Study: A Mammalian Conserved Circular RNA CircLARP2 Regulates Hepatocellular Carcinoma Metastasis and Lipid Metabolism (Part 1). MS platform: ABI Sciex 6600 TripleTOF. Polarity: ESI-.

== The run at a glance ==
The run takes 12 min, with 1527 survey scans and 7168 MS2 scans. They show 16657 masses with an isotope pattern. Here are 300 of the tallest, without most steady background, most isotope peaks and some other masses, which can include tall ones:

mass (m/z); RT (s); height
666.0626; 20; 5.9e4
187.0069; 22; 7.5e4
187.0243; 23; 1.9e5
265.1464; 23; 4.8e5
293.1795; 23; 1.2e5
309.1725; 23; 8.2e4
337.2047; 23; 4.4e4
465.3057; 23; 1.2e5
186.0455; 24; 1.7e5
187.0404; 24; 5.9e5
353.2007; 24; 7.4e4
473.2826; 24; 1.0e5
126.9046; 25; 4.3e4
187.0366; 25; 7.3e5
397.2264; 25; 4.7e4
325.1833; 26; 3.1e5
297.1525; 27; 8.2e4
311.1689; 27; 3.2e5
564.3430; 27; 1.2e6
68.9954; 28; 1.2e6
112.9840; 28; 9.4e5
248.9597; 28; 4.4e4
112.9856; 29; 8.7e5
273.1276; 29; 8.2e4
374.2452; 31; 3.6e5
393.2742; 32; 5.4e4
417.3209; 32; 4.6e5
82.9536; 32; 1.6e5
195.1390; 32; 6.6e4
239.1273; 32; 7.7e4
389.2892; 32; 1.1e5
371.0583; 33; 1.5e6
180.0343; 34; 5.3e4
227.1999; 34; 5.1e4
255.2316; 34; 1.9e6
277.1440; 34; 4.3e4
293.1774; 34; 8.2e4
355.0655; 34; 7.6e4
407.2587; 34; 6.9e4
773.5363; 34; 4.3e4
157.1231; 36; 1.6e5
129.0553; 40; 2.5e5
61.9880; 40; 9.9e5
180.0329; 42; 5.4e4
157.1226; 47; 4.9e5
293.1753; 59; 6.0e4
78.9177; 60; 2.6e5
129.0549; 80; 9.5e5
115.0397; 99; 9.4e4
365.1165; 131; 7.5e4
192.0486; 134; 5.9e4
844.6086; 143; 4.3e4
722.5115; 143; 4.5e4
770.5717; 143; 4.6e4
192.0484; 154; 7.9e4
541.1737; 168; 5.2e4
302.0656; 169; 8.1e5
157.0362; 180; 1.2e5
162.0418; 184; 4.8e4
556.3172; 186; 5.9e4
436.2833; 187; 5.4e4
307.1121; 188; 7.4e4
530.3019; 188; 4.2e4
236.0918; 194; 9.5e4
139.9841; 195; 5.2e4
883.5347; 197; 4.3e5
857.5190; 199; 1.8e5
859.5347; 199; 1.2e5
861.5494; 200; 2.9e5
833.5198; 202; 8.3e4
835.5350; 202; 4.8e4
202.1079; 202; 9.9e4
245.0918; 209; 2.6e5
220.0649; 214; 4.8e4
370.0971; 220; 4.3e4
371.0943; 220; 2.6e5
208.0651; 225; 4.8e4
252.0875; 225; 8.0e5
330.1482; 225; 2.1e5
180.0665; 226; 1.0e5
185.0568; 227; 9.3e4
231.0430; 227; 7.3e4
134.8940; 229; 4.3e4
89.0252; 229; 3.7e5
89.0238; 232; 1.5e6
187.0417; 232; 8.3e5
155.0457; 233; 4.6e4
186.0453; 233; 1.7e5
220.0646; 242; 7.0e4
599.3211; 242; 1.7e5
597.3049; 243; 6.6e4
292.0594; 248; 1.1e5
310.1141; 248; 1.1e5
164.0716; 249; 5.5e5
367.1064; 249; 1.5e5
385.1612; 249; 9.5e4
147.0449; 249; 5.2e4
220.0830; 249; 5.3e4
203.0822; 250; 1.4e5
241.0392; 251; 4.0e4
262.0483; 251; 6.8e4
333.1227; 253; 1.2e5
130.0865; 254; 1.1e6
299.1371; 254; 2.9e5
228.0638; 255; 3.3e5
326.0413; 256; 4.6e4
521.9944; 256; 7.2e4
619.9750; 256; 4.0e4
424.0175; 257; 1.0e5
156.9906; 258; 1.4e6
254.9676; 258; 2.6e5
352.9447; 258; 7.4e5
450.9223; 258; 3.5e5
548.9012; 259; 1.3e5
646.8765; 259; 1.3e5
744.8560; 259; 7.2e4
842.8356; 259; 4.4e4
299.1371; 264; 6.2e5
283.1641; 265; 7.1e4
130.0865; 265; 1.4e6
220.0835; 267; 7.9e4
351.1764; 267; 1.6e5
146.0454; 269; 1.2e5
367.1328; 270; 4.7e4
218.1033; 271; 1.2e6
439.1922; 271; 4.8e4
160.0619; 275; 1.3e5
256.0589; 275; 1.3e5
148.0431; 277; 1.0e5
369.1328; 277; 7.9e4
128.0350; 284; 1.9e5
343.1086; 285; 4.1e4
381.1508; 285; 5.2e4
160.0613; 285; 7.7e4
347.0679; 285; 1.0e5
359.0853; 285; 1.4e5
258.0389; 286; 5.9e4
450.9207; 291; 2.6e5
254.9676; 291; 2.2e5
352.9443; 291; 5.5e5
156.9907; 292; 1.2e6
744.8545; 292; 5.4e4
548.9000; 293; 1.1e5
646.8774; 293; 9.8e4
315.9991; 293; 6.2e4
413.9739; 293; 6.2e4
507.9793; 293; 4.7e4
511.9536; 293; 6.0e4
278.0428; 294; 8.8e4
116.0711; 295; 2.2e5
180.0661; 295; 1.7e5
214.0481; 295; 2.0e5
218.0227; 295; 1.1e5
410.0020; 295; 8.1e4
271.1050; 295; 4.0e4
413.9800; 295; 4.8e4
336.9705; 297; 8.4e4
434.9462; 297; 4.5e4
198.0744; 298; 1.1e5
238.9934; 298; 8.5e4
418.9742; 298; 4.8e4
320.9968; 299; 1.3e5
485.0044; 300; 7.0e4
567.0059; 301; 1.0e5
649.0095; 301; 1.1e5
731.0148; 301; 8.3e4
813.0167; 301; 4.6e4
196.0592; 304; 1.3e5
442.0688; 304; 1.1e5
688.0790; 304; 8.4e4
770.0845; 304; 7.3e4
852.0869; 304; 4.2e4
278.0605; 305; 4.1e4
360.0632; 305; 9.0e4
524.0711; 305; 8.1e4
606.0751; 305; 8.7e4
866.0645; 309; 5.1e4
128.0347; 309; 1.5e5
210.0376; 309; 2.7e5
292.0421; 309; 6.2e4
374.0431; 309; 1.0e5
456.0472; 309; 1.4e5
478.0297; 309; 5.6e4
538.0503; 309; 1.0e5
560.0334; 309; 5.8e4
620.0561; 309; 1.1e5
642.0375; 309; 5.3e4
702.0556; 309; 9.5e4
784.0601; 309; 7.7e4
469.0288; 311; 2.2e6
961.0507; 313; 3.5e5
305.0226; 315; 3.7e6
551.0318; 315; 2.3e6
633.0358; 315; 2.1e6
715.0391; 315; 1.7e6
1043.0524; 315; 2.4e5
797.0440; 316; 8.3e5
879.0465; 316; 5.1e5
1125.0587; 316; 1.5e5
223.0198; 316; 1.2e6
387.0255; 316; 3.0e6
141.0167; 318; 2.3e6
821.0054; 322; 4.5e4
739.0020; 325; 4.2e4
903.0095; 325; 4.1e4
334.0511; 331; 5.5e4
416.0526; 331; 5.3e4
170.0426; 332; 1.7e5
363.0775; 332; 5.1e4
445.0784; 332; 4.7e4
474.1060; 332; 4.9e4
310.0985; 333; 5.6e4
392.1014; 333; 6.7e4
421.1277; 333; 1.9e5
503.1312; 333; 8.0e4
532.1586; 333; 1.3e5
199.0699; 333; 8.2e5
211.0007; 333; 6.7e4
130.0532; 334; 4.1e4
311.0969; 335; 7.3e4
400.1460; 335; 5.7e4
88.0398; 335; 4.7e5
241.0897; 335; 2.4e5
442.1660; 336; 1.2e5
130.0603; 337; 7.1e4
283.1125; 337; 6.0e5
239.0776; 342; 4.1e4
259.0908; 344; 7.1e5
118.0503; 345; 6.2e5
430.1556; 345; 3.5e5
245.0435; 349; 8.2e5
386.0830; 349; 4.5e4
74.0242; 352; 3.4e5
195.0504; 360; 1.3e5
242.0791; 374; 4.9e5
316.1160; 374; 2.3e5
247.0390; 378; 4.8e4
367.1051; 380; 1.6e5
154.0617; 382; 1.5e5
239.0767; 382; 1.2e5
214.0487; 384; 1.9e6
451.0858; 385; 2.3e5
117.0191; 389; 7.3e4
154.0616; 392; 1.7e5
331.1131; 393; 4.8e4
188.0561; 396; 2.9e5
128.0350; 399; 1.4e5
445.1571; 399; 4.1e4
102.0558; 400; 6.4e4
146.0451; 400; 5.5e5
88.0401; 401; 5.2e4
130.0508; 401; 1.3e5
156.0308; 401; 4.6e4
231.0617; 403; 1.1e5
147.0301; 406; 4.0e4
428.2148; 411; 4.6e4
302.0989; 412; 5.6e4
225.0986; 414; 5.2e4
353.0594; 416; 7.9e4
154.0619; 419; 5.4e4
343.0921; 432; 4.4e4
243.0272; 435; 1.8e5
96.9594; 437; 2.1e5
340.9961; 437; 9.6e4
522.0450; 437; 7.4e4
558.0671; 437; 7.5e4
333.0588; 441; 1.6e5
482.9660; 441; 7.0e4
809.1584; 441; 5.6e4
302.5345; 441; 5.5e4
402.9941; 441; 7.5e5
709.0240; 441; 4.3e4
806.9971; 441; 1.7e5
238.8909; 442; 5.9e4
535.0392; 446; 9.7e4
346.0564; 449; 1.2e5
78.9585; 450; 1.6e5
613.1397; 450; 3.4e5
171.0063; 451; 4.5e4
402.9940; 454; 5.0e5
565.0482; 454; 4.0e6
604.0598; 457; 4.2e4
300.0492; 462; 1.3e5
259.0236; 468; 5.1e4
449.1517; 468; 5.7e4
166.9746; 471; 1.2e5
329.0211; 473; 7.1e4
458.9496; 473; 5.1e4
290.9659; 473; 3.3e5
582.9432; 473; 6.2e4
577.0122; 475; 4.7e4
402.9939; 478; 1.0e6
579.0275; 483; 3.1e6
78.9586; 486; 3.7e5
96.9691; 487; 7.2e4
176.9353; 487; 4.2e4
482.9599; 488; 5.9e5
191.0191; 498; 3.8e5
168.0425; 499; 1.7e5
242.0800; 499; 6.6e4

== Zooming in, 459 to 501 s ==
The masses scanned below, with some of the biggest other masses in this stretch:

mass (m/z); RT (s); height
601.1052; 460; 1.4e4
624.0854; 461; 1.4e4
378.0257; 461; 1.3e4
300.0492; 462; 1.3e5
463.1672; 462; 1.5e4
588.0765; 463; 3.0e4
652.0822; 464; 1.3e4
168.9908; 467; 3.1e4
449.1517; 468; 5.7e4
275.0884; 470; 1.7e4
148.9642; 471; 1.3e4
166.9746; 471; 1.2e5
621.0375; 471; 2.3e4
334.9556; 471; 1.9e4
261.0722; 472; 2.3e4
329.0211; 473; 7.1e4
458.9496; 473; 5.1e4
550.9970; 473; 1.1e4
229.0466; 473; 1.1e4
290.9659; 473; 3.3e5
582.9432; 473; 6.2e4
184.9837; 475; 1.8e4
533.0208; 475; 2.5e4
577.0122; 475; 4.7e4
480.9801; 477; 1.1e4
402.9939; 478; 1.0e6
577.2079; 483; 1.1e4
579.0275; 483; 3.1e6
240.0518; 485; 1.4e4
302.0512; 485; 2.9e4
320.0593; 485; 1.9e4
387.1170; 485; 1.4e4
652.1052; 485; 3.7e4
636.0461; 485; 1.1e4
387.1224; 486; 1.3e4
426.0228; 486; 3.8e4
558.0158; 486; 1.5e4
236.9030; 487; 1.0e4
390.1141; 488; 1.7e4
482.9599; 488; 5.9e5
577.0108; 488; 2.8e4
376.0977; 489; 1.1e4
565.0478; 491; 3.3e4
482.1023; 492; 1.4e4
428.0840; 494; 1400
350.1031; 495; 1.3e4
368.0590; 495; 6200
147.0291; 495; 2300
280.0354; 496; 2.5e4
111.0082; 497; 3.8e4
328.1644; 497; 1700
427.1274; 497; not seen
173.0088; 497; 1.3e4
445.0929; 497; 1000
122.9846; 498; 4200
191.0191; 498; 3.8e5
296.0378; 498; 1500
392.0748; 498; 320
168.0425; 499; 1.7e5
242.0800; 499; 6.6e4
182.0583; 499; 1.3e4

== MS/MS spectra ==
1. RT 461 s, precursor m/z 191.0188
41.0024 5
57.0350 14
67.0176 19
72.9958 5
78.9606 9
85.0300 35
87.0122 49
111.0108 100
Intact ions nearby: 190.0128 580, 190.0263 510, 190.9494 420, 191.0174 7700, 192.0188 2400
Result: Composition C6H7O7-; not identified further. A better scan would help confirm this. Much of the strong signal is not assigned to this ion.

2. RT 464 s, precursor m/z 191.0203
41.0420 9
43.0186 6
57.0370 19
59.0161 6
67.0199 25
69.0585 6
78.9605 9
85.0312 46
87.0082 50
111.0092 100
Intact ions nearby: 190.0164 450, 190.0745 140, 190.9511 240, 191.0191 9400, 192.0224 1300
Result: [M-H]-, C6H8O7, OC(=O)CC(O)(CC(=O)O)C(=O)O, Citric acid [level 2]. Class: Carboxylic acids and derivatives.
Annotated peaks:
67.0199 C4H3O-
87.0082 C3H3O3-
111.0092 C5H3O3- loss of CH4O4

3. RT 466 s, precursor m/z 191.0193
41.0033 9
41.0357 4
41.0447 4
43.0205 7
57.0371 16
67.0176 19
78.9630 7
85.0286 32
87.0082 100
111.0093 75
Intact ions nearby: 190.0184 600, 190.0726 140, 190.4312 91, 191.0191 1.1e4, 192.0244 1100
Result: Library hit: Citric acid; C6H8O7; [M-H]-; O=C(O)CC(O)(CC(=O)O)C(=O)O. Compound class: Organic acids and derivatives > Carboxylic acids and derivatives.
Annotated peaks:
41.0033 C2HO-
67.0176 C4H3O-
85.0286 C4H5O2-
87.0082 C3H3O3-
111.0093 C5H3O3- loss of CH4O4

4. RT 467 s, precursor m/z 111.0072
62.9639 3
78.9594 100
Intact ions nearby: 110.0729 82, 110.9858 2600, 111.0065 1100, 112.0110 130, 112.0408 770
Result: Elutes with scan 2, whose fragments include this mass, so it may be a piece formed before the scan. From this scan alone: Reads as inorganic or metal-containing ion. (p = 0.80) The spectrum may be mixed.

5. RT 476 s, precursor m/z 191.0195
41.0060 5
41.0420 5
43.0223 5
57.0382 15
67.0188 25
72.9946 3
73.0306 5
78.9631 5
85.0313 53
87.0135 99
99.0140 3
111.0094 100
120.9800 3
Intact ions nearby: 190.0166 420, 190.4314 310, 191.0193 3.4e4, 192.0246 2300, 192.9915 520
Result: C6H8O7, seen as [M-H]-. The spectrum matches Citric acid, O=C(O)CC(O)(CC(=O)O)C(=O)O (MSI level 2). Compound class: Carboxylic acids and derivatives.
Annotated peaks:
67.0188 C4H3O-
111.0094 C5H3O3- loss of CH4O4

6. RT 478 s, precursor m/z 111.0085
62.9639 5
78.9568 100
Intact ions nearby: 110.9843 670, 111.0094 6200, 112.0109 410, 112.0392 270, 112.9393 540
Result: This mass peaks at the same time as that of scan 2, whose fragments include this mass, so it may be a piece broken off in the ion source. Without that clue: Likely formula C5H4O3 ([M-H]-, ion C5H3O3-). Much of the strong signal is not assigned to this ion.

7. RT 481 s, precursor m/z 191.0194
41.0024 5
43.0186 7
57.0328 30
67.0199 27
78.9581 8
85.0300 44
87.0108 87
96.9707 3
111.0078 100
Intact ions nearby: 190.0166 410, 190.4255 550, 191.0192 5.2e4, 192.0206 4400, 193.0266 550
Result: C6H8O7, seen as [M-H]-. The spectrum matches Citric acid, O=C(O)CC(O)(CC(=O)O)C(=O)O (MSI level 2). Belongs to Carboxylic acids and derivatives.
Annotated peaks:
41.0024 C2HO-
67.0199 C4H3O-
85.0300 C4H5O2-
111.0078 C5H3O3- loss of CH4O4

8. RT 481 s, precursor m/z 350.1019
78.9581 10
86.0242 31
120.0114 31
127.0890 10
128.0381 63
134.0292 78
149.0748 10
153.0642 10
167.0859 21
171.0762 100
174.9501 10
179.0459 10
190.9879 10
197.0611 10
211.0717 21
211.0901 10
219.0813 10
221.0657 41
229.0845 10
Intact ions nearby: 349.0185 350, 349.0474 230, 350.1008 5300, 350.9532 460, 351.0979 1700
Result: Likely formula C12H21N3O7S ([M-H]-, ion C12H20N3O7S-). (p = 0.92). Class: Carboxylic acids and derivatives. A better scan would help confirm this.
Annotated peaks:
86.0242 C3H4NO2-
120.0114 C3H6NO2S-
134.0292 C4H8NO2S-
149.0748 C5H13N2OS-
167.0859 C5H15N2O2S-
171.0762 C7H11N2O3-
179.0459 C8H7N2O3-
197.0611 C5H13N2O4S-
211.0717 C9H11N2O4-
211.0901 C10H15N2OS-
219.0813 C8H15N2O3S-
221.0657 C8H13O7-

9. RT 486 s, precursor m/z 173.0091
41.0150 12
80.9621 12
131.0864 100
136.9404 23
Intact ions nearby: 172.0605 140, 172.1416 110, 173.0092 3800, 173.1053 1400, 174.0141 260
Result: Best ion formula, uncertain: C6H5O6-. Much of the strong signal is not assigned to this ion.

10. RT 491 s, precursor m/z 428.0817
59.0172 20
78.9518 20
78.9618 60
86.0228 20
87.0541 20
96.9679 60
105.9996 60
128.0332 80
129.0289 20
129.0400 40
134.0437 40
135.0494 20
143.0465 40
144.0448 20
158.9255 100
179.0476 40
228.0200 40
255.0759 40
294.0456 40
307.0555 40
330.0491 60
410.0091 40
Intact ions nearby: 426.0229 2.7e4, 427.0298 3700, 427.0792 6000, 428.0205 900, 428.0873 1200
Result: Best ion formula, uncertain: C13H22N3O9S2-. Another ion of the same compound would help confirm this.

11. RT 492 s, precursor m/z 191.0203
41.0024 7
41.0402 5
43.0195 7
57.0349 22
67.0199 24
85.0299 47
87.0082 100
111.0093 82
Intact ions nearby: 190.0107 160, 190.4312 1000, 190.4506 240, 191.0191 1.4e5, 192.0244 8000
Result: Neutral formula C6H8O7 ([M-H]-); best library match Citric acid, SMILES O=C(O)CC(O)(CC(=O)O)C(=O)O. Belongs to Organic acids and derivatives > Carboxylic acids and derivatives.
Annotated peaks:
41.0024 C2HO-
57.0349 C3H5O-
67.0199 C4H3O-
85.0299 C4H5O2-
87.0082 C3H3O3-
111.0093 C5H3O3- loss of CH4O4

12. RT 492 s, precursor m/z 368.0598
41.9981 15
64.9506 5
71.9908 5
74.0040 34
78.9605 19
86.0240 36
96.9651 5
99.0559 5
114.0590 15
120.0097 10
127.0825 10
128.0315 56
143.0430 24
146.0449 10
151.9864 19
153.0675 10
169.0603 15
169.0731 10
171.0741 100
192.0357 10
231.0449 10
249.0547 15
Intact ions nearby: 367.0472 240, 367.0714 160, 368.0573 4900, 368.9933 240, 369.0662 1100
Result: Composition C11H18N3O7S2-; not identified further.

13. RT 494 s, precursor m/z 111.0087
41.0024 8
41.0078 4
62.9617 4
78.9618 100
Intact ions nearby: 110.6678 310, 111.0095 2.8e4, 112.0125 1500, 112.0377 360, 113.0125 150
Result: This mass peaks at the same time as that of scan 2, whose fragments include this mass, so it may be a piece broken off in the ion source. From this scan alone: Composition C5H3O3-; not identified further. Much of the strong signal is not assigned to this ion.

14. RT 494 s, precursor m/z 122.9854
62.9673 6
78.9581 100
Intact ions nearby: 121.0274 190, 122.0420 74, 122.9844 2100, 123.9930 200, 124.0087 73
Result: Likely formula C2H5O4P ([M-H]-, ion C2H4O4P-). (p = 0.98).
Annotated peaks:
78.9581 O3P- loss of C2H4O
Candidates for C2H5O4P [M-H]-, with the chance of each:
1-hydroxyethenylphosphonic acid, C=C(O)P(=O)(O)O (18%)
phosphonoacetaldehyde, O=CCP(=O)(O)O (18%)
oxiran-2-ylphosphonic acid, O=P(O)(O)C1CO1 (10%)
other (54%)

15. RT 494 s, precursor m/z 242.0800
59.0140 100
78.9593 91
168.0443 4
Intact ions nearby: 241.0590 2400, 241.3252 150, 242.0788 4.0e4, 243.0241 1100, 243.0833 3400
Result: Composition C7H17NO6P-; not identified further. (p = 0.95).
Annotated peaks:
59.0140 C2H3O2-
78.9593 O3P-
168.0443 C4H11NO4P- loss of C3H6O2
Candidates for C7H18NO6P [M-H]-, with the chance of each:
CN(C)CCOP(=O)(O)OCC(O)CO (10%)
other (90%)

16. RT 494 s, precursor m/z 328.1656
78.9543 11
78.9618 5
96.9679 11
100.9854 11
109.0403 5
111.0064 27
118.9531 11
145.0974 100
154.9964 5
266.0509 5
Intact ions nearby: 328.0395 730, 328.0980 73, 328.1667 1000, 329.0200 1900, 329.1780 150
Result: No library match. Formula candidates: C18H22N3O3- 0.14. By mass alone: 145.0974 C6H13N2O2-. The spectrum may be mixed.

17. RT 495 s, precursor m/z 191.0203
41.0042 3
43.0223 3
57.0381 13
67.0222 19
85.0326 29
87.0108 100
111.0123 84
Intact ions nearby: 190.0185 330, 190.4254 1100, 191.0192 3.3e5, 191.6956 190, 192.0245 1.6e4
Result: Composition C6H7O7-; not identified further. Another ion of the same compound would help confirm this. Much of the strong signal is not assigned to this ion.

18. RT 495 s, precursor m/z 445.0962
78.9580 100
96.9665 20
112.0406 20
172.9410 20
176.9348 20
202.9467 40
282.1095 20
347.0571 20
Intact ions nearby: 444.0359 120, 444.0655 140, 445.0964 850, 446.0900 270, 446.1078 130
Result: Reads as inorganic or metal-containing ion. (p = 0.65)

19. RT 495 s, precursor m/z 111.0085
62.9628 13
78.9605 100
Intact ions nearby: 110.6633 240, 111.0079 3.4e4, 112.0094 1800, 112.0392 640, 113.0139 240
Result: This mass peaks at the same time as that of scan 2, whose fragments include this mass, so it may be a piece formed before the scan. Without that clue: Likely formula C5H4O3 ([M-H]-, ion C5H3O3-). Much of the strong signal is not assigned to this ion.

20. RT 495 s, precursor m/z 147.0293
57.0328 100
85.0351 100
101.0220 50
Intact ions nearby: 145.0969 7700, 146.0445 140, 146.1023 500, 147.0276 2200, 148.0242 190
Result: Best ion formula, uncertain: C5H7O5-. Much of the strong signal is not assigned to this ion.

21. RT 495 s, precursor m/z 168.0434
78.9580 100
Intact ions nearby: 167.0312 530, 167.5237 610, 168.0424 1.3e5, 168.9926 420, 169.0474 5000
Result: Likely formula C4H12NO4P ([M-H]-, ion C4H11NO4P-). (p = 0.98). Class: Organic phosphoric acids and derivatives.
Annotated peaks:
78.9580 O3P- loss of C4H11NO
Candidates for C4H12NO4P [M-H]-, with the chance of each:
Demanyl phosphate, CN(C)CCOP(=O)(O)O (34%)
2-(ethylamino)ethyl dihydrogen phosphate, CCNCCOP(=O)(O)O (5%)
other (61%)

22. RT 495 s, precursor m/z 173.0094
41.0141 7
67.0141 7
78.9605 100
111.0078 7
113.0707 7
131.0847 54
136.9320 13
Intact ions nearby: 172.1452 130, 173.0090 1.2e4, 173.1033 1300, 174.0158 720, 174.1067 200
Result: Composition C6H5O6-; not identified further. Another ion of the same compound would help confirm this. Much of the strong signal is not assigned to this ion.

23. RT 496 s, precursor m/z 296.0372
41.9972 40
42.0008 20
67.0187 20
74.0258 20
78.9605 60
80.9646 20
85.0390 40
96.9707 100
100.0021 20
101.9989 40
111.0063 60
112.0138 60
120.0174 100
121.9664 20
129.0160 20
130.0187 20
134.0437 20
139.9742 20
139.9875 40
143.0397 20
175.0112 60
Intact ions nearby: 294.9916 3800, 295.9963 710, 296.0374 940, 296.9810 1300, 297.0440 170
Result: Composition C8H14N3O5S2-; not identified further. (p = 0.97). Class: Carboxylic acids and derivatives. A better scan would help confirm this.
Annotated peaks:
41.9972 CNO-
67.0187 C4H3O-
74.0258 C2H4NO2-
112.0138 C3H2N3O2-

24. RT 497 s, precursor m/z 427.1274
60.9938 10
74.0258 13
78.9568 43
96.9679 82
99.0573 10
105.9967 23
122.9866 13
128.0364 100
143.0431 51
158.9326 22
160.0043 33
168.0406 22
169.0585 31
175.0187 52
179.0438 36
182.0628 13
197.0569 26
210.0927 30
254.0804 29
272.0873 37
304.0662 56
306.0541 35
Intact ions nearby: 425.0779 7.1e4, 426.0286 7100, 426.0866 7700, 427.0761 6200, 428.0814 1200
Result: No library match. Formula: undetermined. By mass alone: 99.0573 C4H7N2O-, 74.0258 C2H4NO2-.

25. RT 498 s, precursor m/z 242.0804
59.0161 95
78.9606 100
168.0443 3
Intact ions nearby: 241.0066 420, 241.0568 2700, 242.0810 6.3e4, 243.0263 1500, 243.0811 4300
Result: Best ion formula, uncertain: C7H17NO6P-. Another ion of the same compound would help confirm this. Much of the strong signal is not assigned to this ion.

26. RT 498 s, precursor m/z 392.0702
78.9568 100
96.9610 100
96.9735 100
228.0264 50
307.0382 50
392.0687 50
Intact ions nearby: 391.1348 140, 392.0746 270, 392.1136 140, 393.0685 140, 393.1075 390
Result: Reads as inorganic or metal-containing ion. (p = 0.65)

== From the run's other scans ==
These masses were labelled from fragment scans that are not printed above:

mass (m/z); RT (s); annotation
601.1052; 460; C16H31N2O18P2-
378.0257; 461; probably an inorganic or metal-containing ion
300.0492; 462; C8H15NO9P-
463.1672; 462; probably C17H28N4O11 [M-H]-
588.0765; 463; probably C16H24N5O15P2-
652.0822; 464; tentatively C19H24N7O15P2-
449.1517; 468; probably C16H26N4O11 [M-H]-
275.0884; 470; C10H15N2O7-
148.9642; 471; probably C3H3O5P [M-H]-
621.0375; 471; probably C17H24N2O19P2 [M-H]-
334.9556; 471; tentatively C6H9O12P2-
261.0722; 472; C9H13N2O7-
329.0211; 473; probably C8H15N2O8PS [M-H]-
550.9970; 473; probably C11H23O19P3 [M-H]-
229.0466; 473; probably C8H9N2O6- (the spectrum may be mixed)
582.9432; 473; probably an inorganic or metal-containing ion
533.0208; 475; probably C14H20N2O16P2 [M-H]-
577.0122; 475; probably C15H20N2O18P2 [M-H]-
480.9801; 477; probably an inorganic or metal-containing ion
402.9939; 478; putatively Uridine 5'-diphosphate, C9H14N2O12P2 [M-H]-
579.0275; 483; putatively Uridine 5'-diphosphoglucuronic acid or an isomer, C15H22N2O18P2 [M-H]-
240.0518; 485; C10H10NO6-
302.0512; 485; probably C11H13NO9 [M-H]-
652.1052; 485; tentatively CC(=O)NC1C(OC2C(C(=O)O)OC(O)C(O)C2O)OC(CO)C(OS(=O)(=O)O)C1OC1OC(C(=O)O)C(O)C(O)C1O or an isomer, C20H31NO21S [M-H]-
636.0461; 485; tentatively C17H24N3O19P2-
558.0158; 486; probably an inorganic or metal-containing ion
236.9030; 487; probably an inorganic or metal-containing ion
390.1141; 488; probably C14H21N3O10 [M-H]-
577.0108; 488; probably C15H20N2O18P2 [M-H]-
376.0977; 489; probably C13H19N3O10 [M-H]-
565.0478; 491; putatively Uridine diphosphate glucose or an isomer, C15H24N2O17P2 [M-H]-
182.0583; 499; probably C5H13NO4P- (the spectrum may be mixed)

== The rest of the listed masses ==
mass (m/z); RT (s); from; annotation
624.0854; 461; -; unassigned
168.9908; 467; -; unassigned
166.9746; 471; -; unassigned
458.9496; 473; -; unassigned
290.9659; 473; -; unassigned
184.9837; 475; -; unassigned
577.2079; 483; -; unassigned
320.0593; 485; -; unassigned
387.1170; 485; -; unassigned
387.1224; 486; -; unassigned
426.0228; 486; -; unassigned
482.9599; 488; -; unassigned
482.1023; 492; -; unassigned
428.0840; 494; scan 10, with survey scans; probably an isotope peak of 426.0850, and not the ion that its scan alone suggests
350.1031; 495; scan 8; probably C12H21N3O7S [M-H]-
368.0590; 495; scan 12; probably C11H18N3O7S2-
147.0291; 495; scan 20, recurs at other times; tentatively C5H7O5- (the spectrum may be mixed) (perhaps background, or a peak's tail)
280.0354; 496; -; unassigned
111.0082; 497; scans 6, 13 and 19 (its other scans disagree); probably C5H4O3 [M-H]- (the spectrum may be mixed)
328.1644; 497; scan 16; unassigned
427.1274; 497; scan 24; unassigned
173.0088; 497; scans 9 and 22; tentatively C6H5O6- (the spectrum may be mixed)
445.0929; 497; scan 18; probably an inorganic or metal-containing ion
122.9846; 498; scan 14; probably C2H5O4P [M-H]-
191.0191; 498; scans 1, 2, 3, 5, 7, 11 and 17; putatively Citric acid, C6H8O7 [M-H]-
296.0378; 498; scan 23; probably C8H14N3O5S2-
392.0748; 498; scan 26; probably an inorganic or metal-containing ion
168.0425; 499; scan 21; probably C4H12NO4P [M-H]-
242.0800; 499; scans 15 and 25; C7H17NO6P-